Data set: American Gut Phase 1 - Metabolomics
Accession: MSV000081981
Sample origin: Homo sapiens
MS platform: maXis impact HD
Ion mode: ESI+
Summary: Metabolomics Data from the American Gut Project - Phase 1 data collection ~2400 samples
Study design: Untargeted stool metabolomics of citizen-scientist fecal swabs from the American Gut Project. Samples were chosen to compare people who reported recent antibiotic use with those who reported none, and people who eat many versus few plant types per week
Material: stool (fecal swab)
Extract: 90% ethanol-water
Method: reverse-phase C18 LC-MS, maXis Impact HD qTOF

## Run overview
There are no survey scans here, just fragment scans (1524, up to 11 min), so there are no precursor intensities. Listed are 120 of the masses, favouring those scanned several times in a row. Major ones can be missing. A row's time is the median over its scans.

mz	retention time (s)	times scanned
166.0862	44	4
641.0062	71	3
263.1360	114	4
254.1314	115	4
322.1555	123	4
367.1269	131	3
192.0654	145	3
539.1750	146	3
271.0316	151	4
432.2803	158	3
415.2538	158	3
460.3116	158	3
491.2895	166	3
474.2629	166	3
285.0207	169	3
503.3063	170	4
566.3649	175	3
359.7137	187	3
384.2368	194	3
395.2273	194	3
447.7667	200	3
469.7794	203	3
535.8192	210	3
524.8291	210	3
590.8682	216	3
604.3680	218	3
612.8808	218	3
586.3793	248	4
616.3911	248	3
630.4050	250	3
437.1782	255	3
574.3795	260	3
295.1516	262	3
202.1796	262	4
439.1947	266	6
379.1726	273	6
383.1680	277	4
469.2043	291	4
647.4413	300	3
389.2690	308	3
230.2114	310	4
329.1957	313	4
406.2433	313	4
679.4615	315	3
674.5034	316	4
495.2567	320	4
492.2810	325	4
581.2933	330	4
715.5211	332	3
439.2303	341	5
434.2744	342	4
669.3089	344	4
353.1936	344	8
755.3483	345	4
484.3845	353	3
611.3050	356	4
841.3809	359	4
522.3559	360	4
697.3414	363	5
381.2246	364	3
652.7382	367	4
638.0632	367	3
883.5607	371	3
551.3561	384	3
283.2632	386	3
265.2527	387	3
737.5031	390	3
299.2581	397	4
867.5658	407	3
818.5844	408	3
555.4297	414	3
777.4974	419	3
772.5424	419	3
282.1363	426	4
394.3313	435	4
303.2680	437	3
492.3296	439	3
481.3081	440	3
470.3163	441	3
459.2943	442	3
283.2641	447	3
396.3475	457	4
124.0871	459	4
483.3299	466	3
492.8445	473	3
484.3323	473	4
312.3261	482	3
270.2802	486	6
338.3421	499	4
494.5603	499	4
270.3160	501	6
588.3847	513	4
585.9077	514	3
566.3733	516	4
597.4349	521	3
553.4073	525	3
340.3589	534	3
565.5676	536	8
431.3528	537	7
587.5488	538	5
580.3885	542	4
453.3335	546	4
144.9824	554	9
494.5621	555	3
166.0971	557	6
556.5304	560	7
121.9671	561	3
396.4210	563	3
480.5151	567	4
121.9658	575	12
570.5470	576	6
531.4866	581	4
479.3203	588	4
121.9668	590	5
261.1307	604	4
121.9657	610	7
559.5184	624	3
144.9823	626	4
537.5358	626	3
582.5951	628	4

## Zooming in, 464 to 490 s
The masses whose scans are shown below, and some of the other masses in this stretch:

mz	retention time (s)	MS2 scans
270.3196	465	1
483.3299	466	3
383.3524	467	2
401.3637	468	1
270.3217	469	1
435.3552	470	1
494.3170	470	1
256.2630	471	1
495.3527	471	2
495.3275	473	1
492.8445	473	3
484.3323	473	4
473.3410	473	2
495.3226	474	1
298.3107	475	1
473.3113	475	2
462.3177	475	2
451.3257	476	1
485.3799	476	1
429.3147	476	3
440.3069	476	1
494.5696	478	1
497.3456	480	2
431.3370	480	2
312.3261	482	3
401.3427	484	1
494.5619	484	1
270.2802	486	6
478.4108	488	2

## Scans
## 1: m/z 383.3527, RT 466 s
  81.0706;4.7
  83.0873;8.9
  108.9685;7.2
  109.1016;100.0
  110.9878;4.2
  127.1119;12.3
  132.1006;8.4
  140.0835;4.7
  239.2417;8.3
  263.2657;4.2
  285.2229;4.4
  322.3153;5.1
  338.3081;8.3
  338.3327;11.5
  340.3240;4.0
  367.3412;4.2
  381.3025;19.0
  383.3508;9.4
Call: Ion formula probably C24H47O3+. A better scan would help confirm this.
Peaks:
  383.3508 = C24H47O3+ precursor
  127.1119 = C8H15O+
  109.1016 = C8H13+
  81.0706 = C6H9+

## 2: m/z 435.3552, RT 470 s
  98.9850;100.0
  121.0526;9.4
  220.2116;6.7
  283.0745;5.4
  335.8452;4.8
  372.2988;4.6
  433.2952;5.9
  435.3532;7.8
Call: Ion formula probably C24H48N2NaO3+. A better scan would help confirm this.

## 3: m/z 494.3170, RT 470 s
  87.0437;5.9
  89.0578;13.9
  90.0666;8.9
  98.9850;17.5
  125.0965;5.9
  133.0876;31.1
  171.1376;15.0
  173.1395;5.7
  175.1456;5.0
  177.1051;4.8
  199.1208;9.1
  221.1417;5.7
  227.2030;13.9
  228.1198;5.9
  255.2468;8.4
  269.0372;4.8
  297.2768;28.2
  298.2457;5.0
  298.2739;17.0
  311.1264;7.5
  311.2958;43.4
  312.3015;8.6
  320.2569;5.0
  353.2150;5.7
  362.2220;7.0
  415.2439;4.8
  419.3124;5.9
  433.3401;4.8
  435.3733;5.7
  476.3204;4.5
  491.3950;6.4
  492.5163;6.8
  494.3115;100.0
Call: Fragments with one fitting formula: 125.0965 C8H13O+, 87.0437 C4H7O2+. No confident formula. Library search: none.

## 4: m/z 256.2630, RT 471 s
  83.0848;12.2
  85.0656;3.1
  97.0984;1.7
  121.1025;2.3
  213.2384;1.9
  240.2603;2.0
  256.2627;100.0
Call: Ion formula probably C16H34NO+.
Peaks:
  256.2627 = C16H34NO+ precursor
  85.0656 = C5H9O+
  83.0848 = C6H11+

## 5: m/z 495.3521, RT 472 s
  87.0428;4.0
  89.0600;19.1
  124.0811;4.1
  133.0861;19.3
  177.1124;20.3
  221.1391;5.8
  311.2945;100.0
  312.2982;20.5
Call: Ion formula probably C24H52N2O6P+. A better scan would help confirm this.
Peaks:
  311.2945 = C20H39O2+

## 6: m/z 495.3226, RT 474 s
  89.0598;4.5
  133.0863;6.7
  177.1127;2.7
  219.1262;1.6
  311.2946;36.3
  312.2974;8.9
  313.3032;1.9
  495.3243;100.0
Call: Fragments with one fitting formula: 133.0863 C6H13O3+, 89.0598 C4H9O2+. Often a marker: 133.0863 (polyethylene glycol unit); isomers are possible. No confident formula. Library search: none.

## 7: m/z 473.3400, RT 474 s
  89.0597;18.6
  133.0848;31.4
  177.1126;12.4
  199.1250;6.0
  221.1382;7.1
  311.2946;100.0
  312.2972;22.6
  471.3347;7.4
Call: [M+Na]+ of C31H46O2; a weak lead is Phylloquinone, CC(=CCC1=C(C)C(=O)c2ccccc2C1=O)CCCC(C)CCCC(C)CCCC(C)C or something close to it. A better scan would help confirm this.
Peaks:
  311.2946 = C20H39O2+

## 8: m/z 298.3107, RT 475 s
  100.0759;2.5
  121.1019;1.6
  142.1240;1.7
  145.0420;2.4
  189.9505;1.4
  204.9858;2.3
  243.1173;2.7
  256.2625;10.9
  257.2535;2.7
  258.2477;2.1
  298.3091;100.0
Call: C19H40NO+; most likely C19H39NO as [M+H]+. No structure assigned.

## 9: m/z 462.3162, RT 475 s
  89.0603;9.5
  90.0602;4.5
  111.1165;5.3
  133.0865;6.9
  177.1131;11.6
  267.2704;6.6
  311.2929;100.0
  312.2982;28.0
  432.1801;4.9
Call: Fragments with one fitting formula: 133.0865 C6H13O3+, 111.1165 C8H15+, 89.0603 C4H9O2+. No confident formula. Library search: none.

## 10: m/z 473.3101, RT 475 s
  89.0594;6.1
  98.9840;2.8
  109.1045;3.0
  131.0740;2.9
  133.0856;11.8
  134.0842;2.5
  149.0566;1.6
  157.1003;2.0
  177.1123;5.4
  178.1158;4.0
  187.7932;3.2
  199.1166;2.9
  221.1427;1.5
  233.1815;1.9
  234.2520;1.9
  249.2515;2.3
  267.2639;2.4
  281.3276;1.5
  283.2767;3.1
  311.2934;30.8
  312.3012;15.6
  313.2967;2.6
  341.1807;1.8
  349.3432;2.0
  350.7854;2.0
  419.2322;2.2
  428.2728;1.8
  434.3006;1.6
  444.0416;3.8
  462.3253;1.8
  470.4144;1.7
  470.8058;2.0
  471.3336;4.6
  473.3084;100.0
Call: Ion formula probably C25H45O8+. A better scan would help confirm this.
Peaks:
  473.3084 = C25H45O8+ precursor
  311.2934 = C20H39O2+
  177.1123 = C8H17O4+
  157.1003 = C12H13+
  133.0856 = C6H13O3+
  89.0594 = C4H9O2+

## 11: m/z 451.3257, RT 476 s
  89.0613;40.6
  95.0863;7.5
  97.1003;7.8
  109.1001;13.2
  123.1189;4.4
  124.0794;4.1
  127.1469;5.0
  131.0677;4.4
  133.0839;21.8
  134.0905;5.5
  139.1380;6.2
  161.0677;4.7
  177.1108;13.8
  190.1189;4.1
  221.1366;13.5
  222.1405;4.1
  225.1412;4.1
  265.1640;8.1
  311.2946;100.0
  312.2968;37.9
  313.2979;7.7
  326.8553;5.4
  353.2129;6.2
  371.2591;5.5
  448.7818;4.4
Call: Fragments with one fitting formula: 109.1001 C8H13+, 97.1003 C7H13+, 95.0863 C7H11+. No confident formula. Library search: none.

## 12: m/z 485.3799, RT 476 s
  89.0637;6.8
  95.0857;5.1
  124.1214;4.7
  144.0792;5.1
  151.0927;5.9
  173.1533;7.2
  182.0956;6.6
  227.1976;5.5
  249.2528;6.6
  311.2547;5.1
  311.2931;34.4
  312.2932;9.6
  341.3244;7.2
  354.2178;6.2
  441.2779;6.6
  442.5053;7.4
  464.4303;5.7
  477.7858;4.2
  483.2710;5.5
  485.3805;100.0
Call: Ion formula probably C28H53O6+. A better scan would help confirm this.

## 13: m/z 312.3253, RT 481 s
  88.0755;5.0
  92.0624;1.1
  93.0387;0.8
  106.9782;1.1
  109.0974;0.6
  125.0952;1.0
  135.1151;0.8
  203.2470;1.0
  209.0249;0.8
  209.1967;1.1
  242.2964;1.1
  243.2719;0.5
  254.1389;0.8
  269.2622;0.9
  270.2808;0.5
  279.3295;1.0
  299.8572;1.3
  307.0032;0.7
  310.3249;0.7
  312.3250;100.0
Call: The ion is C20H42NO+. A better scan would help confirm this.

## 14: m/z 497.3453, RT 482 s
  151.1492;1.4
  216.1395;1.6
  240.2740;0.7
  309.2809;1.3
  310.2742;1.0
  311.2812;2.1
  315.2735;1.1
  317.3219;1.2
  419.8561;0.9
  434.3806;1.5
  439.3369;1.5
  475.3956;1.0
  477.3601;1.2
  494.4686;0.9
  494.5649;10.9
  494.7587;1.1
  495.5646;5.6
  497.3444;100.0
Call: Ion formula probably C28H49O7+. A better scan would help confirm this.

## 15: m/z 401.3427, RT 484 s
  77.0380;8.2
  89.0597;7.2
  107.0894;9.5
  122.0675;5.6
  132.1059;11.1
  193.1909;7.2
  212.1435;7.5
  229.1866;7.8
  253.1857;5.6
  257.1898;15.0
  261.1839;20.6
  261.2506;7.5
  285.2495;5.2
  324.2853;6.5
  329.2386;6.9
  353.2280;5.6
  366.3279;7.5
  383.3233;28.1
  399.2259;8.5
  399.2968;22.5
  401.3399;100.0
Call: Ion formula probably C27H45O2+. A better scan would help confirm this.

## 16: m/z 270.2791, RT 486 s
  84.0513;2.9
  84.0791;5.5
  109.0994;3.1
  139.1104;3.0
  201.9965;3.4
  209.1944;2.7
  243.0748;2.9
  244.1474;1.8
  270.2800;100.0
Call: The ion is C17H36NO+. A better scan would help confirm this.

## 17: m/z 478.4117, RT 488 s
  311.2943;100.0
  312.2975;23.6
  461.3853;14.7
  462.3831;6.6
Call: The ion is C26H56NO6+. Much of the strong signal is not assigned to this ion.

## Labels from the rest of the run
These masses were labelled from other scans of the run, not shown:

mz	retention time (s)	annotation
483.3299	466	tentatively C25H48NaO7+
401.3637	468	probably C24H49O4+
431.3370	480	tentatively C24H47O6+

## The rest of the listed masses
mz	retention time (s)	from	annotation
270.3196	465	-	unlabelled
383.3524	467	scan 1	tentatively C24H47O3+
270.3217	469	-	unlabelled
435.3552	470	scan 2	tentatively C24H48N2NaO3+
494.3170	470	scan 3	unlabelled
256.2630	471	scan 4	tentatively C16H34NO+
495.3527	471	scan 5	tentatively C24H52N2O6P+
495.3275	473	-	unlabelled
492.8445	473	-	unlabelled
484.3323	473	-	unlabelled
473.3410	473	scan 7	tentatively Phylloquinone or an isomer, C31H46O2 [M+Na]+
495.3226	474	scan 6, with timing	probably [M+2Na-H]+ of the molecule that gives 473.3410 (tentatively Phylloquinone or an isomer)
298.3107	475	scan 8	probably C19H39NO [M+H]+
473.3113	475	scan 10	tentatively C25H45O8+
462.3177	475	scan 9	unlabelled
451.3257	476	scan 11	unlabelled
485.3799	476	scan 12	tentatively C28H53O6+
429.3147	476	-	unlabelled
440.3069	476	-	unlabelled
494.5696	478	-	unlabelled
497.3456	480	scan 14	tentatively C28H49O7+
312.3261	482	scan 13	probably C20H42NO+
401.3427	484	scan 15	tentatively C27H45O2+
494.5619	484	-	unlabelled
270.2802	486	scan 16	probably C17H36NO+
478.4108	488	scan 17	probably C26H56NO6+ (the spectrum may be mixed)

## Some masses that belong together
- At 473 s, 2 masses probably come from one molecule, tentatively Phylloquinone or an isomer (C31H46O2): 473.3410 [M+Na]+ and 495.3226 [M+2Na-H]+.